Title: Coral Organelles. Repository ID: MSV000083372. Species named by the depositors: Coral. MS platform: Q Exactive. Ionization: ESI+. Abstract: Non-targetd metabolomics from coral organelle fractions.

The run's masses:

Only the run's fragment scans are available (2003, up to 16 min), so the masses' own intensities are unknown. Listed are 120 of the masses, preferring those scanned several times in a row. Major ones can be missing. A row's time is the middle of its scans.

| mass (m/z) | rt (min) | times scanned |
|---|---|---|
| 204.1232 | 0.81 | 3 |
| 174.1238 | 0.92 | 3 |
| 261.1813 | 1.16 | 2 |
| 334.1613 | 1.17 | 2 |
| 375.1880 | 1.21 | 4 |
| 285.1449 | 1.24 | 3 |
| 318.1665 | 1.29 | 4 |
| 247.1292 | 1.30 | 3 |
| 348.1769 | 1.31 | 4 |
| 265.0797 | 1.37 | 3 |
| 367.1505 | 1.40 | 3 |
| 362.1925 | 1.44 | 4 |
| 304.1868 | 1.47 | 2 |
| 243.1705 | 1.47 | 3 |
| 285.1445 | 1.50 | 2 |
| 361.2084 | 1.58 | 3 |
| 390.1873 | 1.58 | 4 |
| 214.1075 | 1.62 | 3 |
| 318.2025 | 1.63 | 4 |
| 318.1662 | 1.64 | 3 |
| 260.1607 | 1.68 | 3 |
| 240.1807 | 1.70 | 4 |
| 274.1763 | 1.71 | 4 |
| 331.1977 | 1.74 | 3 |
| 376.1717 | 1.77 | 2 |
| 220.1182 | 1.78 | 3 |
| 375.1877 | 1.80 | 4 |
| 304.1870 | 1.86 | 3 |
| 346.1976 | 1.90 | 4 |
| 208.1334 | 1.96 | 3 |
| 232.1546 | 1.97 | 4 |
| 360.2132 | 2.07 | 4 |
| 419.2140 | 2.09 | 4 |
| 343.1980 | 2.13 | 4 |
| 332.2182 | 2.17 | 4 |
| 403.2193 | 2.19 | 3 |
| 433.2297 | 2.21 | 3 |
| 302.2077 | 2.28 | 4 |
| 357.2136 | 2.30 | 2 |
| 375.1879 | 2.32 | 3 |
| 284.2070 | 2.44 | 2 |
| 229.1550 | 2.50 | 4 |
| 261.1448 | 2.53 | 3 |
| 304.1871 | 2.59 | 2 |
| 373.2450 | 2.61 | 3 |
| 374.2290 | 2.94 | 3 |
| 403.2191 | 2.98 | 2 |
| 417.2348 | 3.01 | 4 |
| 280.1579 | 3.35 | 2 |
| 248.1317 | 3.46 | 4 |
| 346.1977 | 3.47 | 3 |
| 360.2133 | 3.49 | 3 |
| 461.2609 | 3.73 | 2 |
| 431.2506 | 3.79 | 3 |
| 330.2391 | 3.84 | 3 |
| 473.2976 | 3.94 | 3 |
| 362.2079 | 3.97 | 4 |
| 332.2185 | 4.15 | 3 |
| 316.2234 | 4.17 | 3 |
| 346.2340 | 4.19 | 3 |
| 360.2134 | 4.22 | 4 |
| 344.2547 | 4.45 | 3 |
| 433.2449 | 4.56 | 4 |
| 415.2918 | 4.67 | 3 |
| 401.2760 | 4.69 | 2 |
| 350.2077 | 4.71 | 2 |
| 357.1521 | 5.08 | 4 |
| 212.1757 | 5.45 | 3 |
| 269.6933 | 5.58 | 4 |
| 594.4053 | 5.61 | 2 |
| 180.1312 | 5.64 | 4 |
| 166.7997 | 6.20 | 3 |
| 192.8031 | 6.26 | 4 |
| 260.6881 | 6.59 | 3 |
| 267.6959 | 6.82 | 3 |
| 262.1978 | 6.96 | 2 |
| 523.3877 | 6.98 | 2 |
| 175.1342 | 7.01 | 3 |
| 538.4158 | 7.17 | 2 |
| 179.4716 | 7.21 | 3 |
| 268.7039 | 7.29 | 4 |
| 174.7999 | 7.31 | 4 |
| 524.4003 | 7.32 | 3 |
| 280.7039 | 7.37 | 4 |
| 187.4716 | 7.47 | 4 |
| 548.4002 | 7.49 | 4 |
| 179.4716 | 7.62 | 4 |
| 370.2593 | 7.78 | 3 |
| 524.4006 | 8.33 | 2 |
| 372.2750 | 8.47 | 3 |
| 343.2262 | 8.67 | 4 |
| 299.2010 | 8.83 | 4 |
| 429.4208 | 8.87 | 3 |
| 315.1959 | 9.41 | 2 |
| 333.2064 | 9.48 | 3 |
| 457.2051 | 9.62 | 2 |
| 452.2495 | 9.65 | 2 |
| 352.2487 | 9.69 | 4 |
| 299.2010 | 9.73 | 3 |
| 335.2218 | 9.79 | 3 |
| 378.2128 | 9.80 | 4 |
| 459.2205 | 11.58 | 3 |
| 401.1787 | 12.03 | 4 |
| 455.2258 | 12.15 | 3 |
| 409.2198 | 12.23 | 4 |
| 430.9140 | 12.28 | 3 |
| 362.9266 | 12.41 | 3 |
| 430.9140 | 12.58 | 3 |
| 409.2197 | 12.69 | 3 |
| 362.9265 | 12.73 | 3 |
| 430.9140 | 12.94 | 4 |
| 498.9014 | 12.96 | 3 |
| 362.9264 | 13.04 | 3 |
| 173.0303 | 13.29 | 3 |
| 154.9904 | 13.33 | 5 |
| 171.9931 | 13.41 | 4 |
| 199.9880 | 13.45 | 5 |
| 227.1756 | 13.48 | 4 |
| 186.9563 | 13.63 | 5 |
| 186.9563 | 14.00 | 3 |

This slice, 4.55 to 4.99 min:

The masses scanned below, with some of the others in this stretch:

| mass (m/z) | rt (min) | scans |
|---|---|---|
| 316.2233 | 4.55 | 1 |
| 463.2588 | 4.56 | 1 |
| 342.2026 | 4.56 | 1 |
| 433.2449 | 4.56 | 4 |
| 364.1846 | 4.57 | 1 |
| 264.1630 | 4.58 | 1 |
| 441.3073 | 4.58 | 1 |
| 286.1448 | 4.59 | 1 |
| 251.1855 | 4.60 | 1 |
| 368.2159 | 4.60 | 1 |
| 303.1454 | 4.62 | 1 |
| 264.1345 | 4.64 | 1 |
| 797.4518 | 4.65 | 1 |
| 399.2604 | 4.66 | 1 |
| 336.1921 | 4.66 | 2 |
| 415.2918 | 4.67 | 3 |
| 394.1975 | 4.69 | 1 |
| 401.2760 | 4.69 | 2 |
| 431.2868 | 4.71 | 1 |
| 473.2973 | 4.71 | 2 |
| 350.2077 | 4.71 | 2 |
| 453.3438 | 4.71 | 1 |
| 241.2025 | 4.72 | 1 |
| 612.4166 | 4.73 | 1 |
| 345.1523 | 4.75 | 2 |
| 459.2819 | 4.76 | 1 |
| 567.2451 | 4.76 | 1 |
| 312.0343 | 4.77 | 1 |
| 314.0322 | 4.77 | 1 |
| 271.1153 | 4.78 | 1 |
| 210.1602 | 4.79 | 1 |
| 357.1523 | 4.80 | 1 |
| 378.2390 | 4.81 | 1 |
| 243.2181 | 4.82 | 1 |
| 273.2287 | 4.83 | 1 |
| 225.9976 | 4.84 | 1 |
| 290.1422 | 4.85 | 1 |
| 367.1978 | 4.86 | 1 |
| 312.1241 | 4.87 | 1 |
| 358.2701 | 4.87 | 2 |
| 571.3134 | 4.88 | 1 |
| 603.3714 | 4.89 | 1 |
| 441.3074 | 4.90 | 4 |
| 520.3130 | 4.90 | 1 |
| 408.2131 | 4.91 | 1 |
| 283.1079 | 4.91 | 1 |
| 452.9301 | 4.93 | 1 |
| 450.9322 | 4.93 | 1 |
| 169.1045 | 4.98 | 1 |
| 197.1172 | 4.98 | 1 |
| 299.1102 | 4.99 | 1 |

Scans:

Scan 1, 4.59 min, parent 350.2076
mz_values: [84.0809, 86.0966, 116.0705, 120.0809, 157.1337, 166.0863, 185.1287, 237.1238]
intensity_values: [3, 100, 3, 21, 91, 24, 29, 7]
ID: [M+H]+ of C18H27N3O4; probably Ile-Ala-Phe, CCC(C)C(N)C(=O)NC(C)C(=O)NC(Cc1ccccc1)C(=O)O or a near isomer. (p = 0.73). Likely class: Polypeptides.
Annotated peaks:
237.1238: C12H17N2O3+
185.1287: C9H17N2O2+
166.0863: C9H12NO2+
157.1337: C8H17N2O+
120.0809: C8H10N+
86.0966: C5H12N+

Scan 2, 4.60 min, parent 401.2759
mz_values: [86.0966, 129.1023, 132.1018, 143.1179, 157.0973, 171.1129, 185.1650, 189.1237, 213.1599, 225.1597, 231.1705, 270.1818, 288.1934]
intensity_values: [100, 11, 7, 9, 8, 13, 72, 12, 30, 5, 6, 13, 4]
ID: Likely formula C19H36N4O5 ([M+H]+, ion C19H37N4O5+). (p = 0.98). Likely class: Polypeptides.
Annotated peaks:
270.1818: C13H24N3O3+
231.1705: C11H23N2O3+
225.1597: C12H21N2O2+
213.1599: C11H21N2O2+
189.1237: C8H17N2O3+
185.1650: C10H21N2O+
171.1129: C8H15N2O2+
157.0973: C7H13N2O2+
143.1179: C7H15N2O+
132.1018: C6H14NO2+
129.1023: C6H13N2O+
86.0966: C5H12N+

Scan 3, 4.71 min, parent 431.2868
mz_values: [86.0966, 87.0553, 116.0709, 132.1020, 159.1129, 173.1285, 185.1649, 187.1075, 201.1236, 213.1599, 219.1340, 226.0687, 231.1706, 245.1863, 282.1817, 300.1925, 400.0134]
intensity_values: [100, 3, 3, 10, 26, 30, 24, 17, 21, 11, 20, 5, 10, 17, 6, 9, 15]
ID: Likely formula C20H38N4O6 ([M+H]+, ion C20H39N4O6+). (p = 0.98). Likely class: Polypeptides.
Annotated peaks:
300.1925: C14H26N3O4+
282.1817: C14H24N3O3+
245.1863: C12H25N2O3+
231.1706: C11H23N2O3+
219.1340: C9H19N2O4+
213.1599: C11H21N2O2+
201.1236: C9H17N2O3+
187.1075: C8H15N2O3+
185.1649: C10H21N2O+
173.1285: C8H17N2O2+
159.1129: C7H15N2O2+
132.1020: C6H14NO2+
86.0966: C5H12N+

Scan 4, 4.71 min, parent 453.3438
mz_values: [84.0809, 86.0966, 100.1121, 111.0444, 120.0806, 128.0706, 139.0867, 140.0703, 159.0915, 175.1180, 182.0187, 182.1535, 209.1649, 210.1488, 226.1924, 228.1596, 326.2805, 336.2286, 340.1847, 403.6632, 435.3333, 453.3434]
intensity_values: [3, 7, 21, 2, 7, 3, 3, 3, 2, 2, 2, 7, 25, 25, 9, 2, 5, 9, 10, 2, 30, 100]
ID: Ion formula C24H45N4O4+; adduct and structure open. (p = 1.00).
Annotated peaks:
453.3434: C24H45N4O4+ (precursor)
435.3333: C24H43N4O3+ (loss of H2O)
336.2286: C18H30N3O3+
326.2805: C18H36N3O2+
228.1596: C12H22NO3+
226.1924: C12H24N3O+
210.1488: C12H20NO2+
209.1649: C12H21N2O+
182.1535: C11H20NO+
159.0915: C10H11N2+
140.0703: C7H10NO2+
139.0867: C7H11N2O+
128.0706: C6H10NO2+
120.0806: C8H10N+
111.0444: C6H7O2+
100.1121: C6H14N+
86.0966: C5H12N+
84.0809: C5H10N+

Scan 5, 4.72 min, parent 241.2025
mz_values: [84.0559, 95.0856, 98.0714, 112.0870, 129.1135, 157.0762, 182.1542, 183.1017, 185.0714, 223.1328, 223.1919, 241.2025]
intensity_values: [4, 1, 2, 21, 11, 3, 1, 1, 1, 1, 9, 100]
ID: Likely formula C12H24N4O ([M+H]+, ion C12H25N4O+). (p = 0.78).
Annotated peaks:
241.2025: C12H25N4O+ (precursor)
223.1919: C12H23N4+ (loss of H2O)
129.1135: C5H13N4+
112.0870: C5H10N3+
98.0714: C4H8N3+
95.0856: C7H11+
84.0559: C3H6N3+

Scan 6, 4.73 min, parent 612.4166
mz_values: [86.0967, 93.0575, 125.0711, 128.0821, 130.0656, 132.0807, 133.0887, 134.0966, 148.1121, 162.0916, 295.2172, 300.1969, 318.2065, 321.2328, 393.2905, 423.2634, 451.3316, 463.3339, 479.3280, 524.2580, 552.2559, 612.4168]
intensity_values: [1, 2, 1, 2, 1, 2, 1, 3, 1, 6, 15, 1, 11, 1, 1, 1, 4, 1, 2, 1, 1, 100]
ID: Small ions: 148.1121 C10H14N+, 134.0966 C9H12N+, 132.0807 C9H10N+, 128.0821 C5H10N3O+, 125.0711 C6H9N2O+, 86.0967 C5H12N+. Candidate ion formulas, none certain: C39H54N3O3+, score 0.30.

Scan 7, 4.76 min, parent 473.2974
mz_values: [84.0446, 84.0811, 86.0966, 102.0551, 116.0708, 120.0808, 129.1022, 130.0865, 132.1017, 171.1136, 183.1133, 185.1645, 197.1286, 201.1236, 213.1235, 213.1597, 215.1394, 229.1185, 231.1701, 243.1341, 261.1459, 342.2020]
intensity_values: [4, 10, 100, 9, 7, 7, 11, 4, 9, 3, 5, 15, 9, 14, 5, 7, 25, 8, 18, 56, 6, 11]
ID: Likely formula C22H40N4O7 ([M+H]+, ion C22H41N4O7+). (p = 0.95).
Annotated peaks:
342.2020: C16H28N3O5+
243.1341: C11H19N2O4+
231.1701: C11H23N2O3+
229.1185: C10H17N2O4+
215.1394: C10H19N2O3+
213.1597: C11H21N2O2+
213.1235: C10H17N2O3+
201.1236: C9H17N2O3+
197.1286: C10H17N2O2+
185.1645: C10H21N2O+
183.1133: C9H15N2O2+
132.1017: C6H14NO2+
130.0865: C6H12NO2+
129.1022: C6H13N2O+
120.0808: C8H10N+
116.0708: C5H10NO2+
102.0551: C4H8NO2+
86.0966: C5H12N+
84.0811: C5H10N+

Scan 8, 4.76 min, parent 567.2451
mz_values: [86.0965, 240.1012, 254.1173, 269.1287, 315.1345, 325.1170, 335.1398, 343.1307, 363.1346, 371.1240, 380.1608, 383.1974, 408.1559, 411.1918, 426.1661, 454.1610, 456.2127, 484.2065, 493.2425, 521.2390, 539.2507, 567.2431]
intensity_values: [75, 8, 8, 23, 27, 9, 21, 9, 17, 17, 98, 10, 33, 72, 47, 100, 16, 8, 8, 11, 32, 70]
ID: Likely formula C29H34N4O8 ([M+H]+, ion C29H35N4O8+). (p = 0.97). Likely class: Carboxylic acids and derivatives.
Annotated peaks:
567.2431: C29H35N4O8+ (precursor)
539.2507: C28H35N4O7+ (loss of CO)
521.2390: C28H33N4O6+ (loss of CH2O2)
456.2127: C24H30N3O6+
454.1610: C23H24N3O7+
426.1661: C22H24N3O6+
411.1918: C23H27N2O5+
408.1559: C22H22N3O5+
383.1974: C22H27N2O4+
380.1608: C21H22N3O4+
371.1240: C19H19N2O6+
363.1346: C21H19N2O4+
335.1398: C20H19N2O3+
315.1345: C17H19N2O4+
269.1287: C16H17N2O2+
254.1173: C16H16NO2+
86.0965: C5H12N+

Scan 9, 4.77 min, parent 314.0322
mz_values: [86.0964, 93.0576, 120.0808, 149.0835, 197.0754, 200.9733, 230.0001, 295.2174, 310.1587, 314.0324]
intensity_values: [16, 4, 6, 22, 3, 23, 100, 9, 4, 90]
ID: Best ion formula, uncertain: C12H15BrN3O2+. What was isolated is the M+2 isotope of that ion.

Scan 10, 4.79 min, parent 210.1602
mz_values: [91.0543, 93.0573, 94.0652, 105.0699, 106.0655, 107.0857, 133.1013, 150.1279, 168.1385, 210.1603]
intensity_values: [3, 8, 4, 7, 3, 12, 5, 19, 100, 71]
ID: Likely formula C11H19N3O ([M+H]+, ion C11H20N3O+). (p = 0.87).
Annotated peaks:
210.1603: C11H20N3O+ (precursor)
168.1385: C10H18NO+ (loss of CH2N2)
150.1279: C10H16N+ (loss of CH4N2O)
133.1013: C10H13+ (loss of CH7N3O)
107.0857: C8H11+
105.0699: C8H9+

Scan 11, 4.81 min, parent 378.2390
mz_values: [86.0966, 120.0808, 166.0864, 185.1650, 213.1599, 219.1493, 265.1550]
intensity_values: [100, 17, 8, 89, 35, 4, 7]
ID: [M+H]+ of C20H31N3O4; a weak lead is Ile-Val-Phe, CCC(C)C(N)C(=O)NC(C(=O)NC(Cc1ccccc1)C(=O)O)C(C)C or something close to it. (p = 0.52).
Possible structures for C20H31N3O4 [M+H]+ (probability):
Ile-Val-Phe, CCC(C)C(N)C(=O)NC(C(=O)NC(Cc1ccccc1)C(=O)O)C(C)C: 0.13
Leu-Val-Phe, CC(C)CC(N)C(=O)NC(C(=O)NC(Cc1ccccc1)C(=O)O)C(C)C: 0.10
Val-Leu-Phe, CC(C)CC(NC(=O)C(N)C(C)C)C(=O)NC(Cc1ccccc1)C(=O)O: 0.07
Val-Ile-Phe, CCC(C)C(NC(=O)C(N)C(C)C)C(=O)NC(Cc1ccccc1)C(=O)O: 0.06
not listed: 0.64
Annotated peaks:
265.1550: C14H21N2O3+
219.1493: C13H19N2O+
213.1599: C11H21N2O2+
185.1650: C10H21N2O+
166.0864: C9H12NO2+
120.0808: C8H10N+
86.0966: C5H12N+

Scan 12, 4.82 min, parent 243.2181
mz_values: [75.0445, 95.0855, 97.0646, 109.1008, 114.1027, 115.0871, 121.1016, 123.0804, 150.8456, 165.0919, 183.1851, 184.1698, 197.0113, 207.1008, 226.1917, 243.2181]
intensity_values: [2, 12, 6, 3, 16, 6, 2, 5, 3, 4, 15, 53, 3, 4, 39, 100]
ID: Likely formula C12H26N4O ([M+H]+, ion C12H27N4O+). (p = 0.96).
Annotated peaks:
243.2181: C12H27N4O+ (precursor)
226.1917: C12H24N3O+ (loss of NH3)
184.1698: C11H22NO+ (loss of CH5N3)
183.1851: C11H23N2+ (loss of CH4N2O)
123.0804: C8H11O+
121.1016: C9H13+
115.0871: C5H11N2O+
114.1027: C5H12N3+
109.1008: C8H13+
97.0646: C6H9O+
95.0855: C7H11+

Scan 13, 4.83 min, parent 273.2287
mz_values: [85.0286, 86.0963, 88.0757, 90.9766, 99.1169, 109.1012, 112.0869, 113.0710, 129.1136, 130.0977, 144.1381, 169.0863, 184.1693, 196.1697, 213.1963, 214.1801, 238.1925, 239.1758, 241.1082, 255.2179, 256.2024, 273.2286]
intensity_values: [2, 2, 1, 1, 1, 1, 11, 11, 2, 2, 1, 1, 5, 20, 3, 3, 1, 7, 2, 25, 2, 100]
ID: Ion formula C13H29N4O2+; adduct and structure open. (p = 0.99).
Annotated peaks:
273.2286: C13H29N4O2+ (precursor)
256.2024: C13H26N3O2+ (loss of NH3)
255.2179: C13H27N4O+ (loss of H2O)
238.1925: C13H24N3O+ (loss of H2O + NH3)
214.1801: C12H24NO2+ (loss of CH5N3)
213.1963: C12H25N2O+ (loss of CH4N2O)
196.1697: C12H22NO+ (loss of CH7N3O)
184.1693: C11H22NO+ (loss of C2H7N3O)
144.1381: C8H18NO+
130.0977: C5H12N3O+
129.1136: C5H13N4+
113.0710: C5H9N2O+
112.0869: C5H10N3+
109.1012: C8H13+
99.1169: C7H15+
88.0757: C4H10NO+
86.0963: C5H12N+
85.0286: C4H5O2+

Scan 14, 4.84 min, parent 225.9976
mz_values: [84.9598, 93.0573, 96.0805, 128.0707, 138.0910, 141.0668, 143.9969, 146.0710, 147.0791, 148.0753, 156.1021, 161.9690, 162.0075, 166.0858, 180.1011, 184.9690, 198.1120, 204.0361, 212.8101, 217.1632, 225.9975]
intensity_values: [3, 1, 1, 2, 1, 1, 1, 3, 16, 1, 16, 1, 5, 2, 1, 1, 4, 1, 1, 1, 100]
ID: Unassigned.

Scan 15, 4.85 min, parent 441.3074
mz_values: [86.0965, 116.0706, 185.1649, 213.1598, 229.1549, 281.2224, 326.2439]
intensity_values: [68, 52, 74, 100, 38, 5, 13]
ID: Likely formula C22H40N4O5 ([M+H]+, ion C22H41N4O5+). (p = 0.99).
Annotated peaks:
326.2439: C17H32N3O3+
281.2224: C16H29N2O2+
229.1549: C11H21N2O3+
213.1598: C11H21N2O2+
185.1649: C10H21N2O+
116.0706: C5H10NO2+
86.0965: C5H12N+

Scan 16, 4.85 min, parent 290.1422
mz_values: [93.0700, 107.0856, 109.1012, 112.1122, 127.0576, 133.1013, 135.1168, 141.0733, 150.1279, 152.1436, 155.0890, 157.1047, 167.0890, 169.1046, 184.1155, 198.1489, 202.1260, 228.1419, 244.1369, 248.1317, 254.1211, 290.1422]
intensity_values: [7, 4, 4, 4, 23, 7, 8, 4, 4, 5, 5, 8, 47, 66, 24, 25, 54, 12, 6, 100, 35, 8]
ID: Likely formula C13H23NO4S ([M+H]+, ion C13H24NO4S+). (p = 0.82). Likely class: Carboxylic acids and derivatives.
Annotated peaks:
290.1422: C13H24NO4S+ (precursor)
254.1211: C13H20NO2S+ (loss of 2 H2O)
248.1317: C11H22NO3S+ (loss of C2H2O)
244.1369: C12H22NO2S+ (loss of CH2O2)
228.1419: C12H22NOS+ (loss of CH2O3)
202.1260: C10H20NOS+ (loss of C3H4O3)
198.1489: C11H20NO2+ (loss of C2H4O2S)
184.1155: C10H18NS+
169.1046: C10H17S+
167.0890: C10H15S+
157.1047: C9H17S+
155.0890: C9H15S+
152.1436: C10H18N+
150.1279: C10H16N+
141.0733: C8H13S+
135.1168: C10H15+
133.1013: C10H13+
127.0576: C7H11S+
112.1122: C7H14N+
109.1012: C8H13+
107.0856: C8H11+
93.0700: C7H9+

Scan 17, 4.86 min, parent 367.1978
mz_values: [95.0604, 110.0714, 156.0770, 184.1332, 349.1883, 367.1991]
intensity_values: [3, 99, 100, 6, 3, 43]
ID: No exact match. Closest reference: FA 8:1 amide of histidine ([M+H]+ 280.1656), shifted by +87.0320 (+C3H5NO2). So [M+H]+ of C17H26N4O5. The formula is firmer than the structure.
Annotated peaks:
367.1991: C17H27N4O5+ (precursor)
349.1883: C17H25N4O4+ (loss of H2O)
184.1332: C10H18NO2+
156.0770: C6H10N3O2+
110.0714: C5H8N3+
95.0604: C5H7N2+

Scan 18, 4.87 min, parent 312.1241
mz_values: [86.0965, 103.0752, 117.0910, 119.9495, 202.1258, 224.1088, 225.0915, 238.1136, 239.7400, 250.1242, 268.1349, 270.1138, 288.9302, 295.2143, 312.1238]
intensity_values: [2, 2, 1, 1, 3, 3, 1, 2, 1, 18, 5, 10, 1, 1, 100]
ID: Comes out with scan 16, and together they fit one molecule, C13H23NO4S, as [M+H]+ there and [M+Na]+ here. So this ion is probably C13H23NNaO4S+.
Annotated peaks:
312.1238: C13H23NNaO4S+ (precursor)
270.1138: C11H21NNaO3S+ (loss of C2H2O)
268.1349: C12H23NNaO2S+ (loss of CO2)
250.1242: C12H21NNaOS+ (loss of CH2O3)
225.0915: C10H18NaO2S+ (loss of C3H5NO2)
224.1088: C10H19NNaOS+ (loss of C3H4O3)
202.1258: C10H20NOS+
117.0910: C6H13O2+
103.0752: C5H11O2+
86.0965: C5H12N+

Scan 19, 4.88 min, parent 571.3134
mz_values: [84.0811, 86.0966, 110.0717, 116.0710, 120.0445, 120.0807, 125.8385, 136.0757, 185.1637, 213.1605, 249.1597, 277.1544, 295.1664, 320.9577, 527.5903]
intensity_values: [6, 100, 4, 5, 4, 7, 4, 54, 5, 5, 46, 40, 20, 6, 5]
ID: [M+H]+ of C30H42N4O7; a weak lead is CC(C)CC(NC(=O)C(Cc1ccc(O)cc1)NC(=O)C(CC(C)C)NC(=O)C(N)Cc1ccc(O)cc1)C(=O)O or something close to it. (p = 0.51). Likely class: Polypeptides.
Annotated peaks:
295.1664: C15H23N2O4+
277.1544: C15H21N2O3+
249.1597: C14H21N2O2+
213.1605: C11H21N2O2+
136.0757: C8H10NO+
120.0807: C8H10N+
120.0445: C7H6NO+
116.0710: C5H10NO2+
110.0717: C5H8N3+
86.0966: C5H12N+
84.0811: C5H10N+

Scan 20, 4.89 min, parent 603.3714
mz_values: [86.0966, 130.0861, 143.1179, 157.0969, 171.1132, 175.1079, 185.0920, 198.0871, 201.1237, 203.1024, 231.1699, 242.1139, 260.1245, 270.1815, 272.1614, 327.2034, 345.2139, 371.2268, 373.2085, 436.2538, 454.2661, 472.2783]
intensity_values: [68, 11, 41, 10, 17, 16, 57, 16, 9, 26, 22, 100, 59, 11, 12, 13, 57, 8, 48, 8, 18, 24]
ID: Likely formula C27H50N6O9 ([M+H]+, ion C27H51N6O9+). (p = 0.94).
Annotated peaks:
454.2661: C21H36N5O6+
436.2538: C20H38NO9+
373.2085: C16H29N4O6+
345.2139: C15H29N4O5+
327.2034: C15H27N4O4+
272.1614: C12H22N3O4+
270.1815: C13H24N3O3+
260.1245: C10H18N3O5+
242.1139: C10H16N3O4+
231.1699: C11H23N2O3+
203.1024: C8H15N2O4+
201.1237: C9H17N2O3+
198.0871: C8H12N3O3+
185.0920: C8H13N2O3+
175.1079: C7H15N2O3+
171.1132: C8H15N2O2+
157.0969: C7H13N2O2+
143.1179: C7H15N2O+
130.0861: C6H12NO2+
86.0966: C5H12N+

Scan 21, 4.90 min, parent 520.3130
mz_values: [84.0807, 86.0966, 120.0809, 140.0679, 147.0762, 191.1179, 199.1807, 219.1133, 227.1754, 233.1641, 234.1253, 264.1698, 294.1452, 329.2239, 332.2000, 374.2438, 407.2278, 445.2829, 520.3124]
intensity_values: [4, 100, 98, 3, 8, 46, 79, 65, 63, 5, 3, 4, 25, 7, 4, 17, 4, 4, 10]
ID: Likely formula C26H41N5O6 ([M+H]+, ion C26H42N5O6+). (p = 0.99). Likely class: Polypeptides.
Annotated peaks:
520.3124: C26H42N5O6+ (precursor)
374.2438: C21H32N3O3+
294.1452: C14H20N3O4+
227.1754: C12H23N2O2+
219.1133: C12H15N2O2+
199.1807: C11H23N2O+
191.1179: C11H15N2O+
147.0762: C5H11N2O3+
120.0809: C8H10N+
86.0966: C5H12N+

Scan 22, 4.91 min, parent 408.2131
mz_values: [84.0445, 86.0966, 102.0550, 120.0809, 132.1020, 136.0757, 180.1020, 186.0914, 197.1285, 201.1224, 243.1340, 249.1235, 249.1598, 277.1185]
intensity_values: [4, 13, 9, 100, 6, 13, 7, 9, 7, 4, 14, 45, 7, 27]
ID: Likely formula C20H29N3O6 ([M+H]+, ion C20H30N3O6+). (p = 1.00). Likely class: Polypeptides.
Annotated peaks:
277.1185: C14H17N2O4+
249.1598: C14H21N2O2+
249.1235: C13H17N2O3+
243.1340: C11H19N2O4+
197.1285: C10H17N2O2+
186.0914: C12H12NO+
180.1020: C10H14NO2+
136.0757: C8H10NO+
132.1020: C6H14NO2+
120.0809: C8H10N+
102.0550: C4H8NO2+
86.0966: C5H12N+
84.0445: C4H6NO+

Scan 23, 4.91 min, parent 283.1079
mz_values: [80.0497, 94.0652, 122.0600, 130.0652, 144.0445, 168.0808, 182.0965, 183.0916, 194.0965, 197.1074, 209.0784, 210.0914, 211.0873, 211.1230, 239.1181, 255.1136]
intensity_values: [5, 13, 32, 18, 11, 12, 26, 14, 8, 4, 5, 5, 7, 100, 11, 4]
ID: Best ion formula, uncertain: C16H15N2O3+. (p = 0.82).
Annotated peaks:
239.1181: C15H15N2O+ (loss of CO2)
211.1230: C14H15N2+ (loss of C2O3)
211.0873: C13H11N2O+ (loss of C3H4O2)
210.0914: C14H12NO+ (loss of C2H3NO2)
194.0965: C14H12N+ (loss of C2H3NO3)
183.0916: C12H11N2+
182.0965: C13H12N+
168.0808: C12H10N+
144.0445: C9H6NO+
130.0652: C9H8N+
122.0600: C7H8NO+
94.0652: C6H8N+
80.0497: C5H6N+

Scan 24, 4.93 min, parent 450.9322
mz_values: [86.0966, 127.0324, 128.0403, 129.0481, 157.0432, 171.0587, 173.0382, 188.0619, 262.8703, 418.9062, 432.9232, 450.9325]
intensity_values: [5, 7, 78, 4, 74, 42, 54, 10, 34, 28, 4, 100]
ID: Losses from the precursor: CH4O to 418.9062. Small ions: 86.0966 C5H12N+.

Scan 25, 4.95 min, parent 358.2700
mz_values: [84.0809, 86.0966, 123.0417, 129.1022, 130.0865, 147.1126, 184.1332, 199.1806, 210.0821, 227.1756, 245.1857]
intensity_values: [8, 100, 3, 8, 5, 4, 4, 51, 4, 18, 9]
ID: Likely formula C18H35N3O4 ([M+H]+, ion C18H36N3O4+). (p = 0.96).
Possible structures for C18H35N3O4 [M+H]+ (probability):
Leu-leu-leu, CC(C)CC(N)C(=O)NC(CC(C)C)C(=O)NC(CC(C)C)C(=O)O: 0.15
Ile-Ile-Ile, CCC(C)C(N)C(=O)NC(C(=O)NC(C(=O)O)C(C)CC)C(C)CC: 0.04
not listed: 0.81
Annotated peaks:
245.1857: C12H25N2O3+
227.1756: C12H23N2O2+
199.1806: C11H23N2O+
130.0865: C6H12NO2+
129.1022: C6H13N2O+
86.0966: C5H12N+
84.0809: C5H10N+

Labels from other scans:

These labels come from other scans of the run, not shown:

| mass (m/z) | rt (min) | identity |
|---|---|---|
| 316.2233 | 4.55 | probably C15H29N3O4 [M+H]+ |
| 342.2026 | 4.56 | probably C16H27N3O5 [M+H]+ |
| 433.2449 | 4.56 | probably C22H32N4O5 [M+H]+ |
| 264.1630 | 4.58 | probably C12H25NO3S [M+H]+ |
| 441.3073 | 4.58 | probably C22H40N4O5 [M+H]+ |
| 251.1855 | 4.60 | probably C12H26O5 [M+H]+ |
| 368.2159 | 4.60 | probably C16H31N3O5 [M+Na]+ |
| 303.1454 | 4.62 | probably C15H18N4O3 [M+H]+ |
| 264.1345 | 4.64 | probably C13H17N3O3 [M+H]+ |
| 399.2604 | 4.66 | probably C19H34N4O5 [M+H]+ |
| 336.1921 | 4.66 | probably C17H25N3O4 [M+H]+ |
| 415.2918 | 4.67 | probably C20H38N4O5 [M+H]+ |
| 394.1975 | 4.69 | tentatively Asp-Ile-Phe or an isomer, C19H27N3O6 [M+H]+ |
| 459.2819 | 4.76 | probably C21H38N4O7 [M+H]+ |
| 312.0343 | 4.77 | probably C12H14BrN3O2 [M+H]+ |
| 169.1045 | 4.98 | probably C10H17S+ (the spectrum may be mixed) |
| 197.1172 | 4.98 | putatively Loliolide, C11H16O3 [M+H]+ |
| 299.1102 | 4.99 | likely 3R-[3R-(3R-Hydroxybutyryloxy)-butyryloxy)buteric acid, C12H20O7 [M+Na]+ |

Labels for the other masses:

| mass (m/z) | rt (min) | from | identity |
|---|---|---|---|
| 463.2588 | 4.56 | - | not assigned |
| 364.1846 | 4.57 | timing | probably [M+Na]+ of the molecule that gives 342.2026 (C16H27N3O5) |
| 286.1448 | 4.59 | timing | probably [M+Na]+ of the molecule that gives 264.1630 (C12H25NO3S) |
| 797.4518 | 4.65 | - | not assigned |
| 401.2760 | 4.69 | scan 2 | probably C19H36N4O5 [M+H]+ |
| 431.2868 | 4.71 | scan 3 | probably C20H38N4O6 [M+H]+ |
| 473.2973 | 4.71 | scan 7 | probably C22H40N4O7 [M+H]+ |
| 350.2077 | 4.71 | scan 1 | likely Ile-Ala-Phe or an isomer, C18H27N3O4 [M+H]+ |
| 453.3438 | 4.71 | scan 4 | C24H45N4O4+ |
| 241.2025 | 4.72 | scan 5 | probably C12H24N4O [M+H]+ |
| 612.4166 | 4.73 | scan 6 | not assigned |
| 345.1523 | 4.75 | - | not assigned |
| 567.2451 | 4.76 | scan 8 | probably C29H34N4O8 [M+H]+ |
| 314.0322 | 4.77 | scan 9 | perhaps an isotope peak of C12H15BrN3O2+ |
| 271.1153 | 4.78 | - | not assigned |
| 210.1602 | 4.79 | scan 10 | probably C11H19N3O [M+H]+ |
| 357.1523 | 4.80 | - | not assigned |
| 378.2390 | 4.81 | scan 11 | tentatively Ile-Val-Phe or an isomer, C20H31N3O4 [M+H]+ |
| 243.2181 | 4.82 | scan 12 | probably C12H26N4O [M+H]+ |
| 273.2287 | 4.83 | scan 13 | C13H29N4O2+ |
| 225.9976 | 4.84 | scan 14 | not assigned |
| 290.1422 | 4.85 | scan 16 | probably C13H23NO4S [M+H]+ |
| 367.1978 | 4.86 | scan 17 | probably C17H26N4O5 [M+H]+ |
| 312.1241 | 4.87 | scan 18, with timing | probably [M+Na]+ of the molecule that gives 290.1422 (C13H23NO4S) |
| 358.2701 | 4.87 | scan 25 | probably C18H35N3O4 [M+H]+ |
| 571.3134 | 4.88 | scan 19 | tentatively CC(C)CC(NC(=O)C(Cc1ccc(O)cc1)NC(=O)C(CC(C)C)NC(=O)C(N)Cc1ccc(O)cc1)C(=O)O or an isomer, C30H42N4O7 [M+H]+ |
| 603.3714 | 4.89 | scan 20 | probably C27H50N6O9 [M+H]+ |
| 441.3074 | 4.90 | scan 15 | probably C22H40N4O5 [M+H]+ |
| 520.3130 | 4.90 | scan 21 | probably C26H41N5O6 [M+H]+ |
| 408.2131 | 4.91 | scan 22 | probably C20H29N3O6 [M+H]+ |
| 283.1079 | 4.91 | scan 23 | tentatively C16H15N2O3+ |
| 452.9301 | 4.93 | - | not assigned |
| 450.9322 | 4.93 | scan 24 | not assigned |

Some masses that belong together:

- At 4.56 min, 2 masses probably come from one molecule, C16H27N3O5: 342.2026 [M+H]+ and 364.1846 [M+Na]+.
- At 4.58 min, 2 masses probably come from one molecule, C12H25NO3S: 264.1630 [M+H]+ and 286.1448 [M+Na]+.
- At 4.85 min, 2 masses probably come from one molecule, C13H23NO4S: 290.1422 [M+H]+ and 312.1241 [M+Na]+.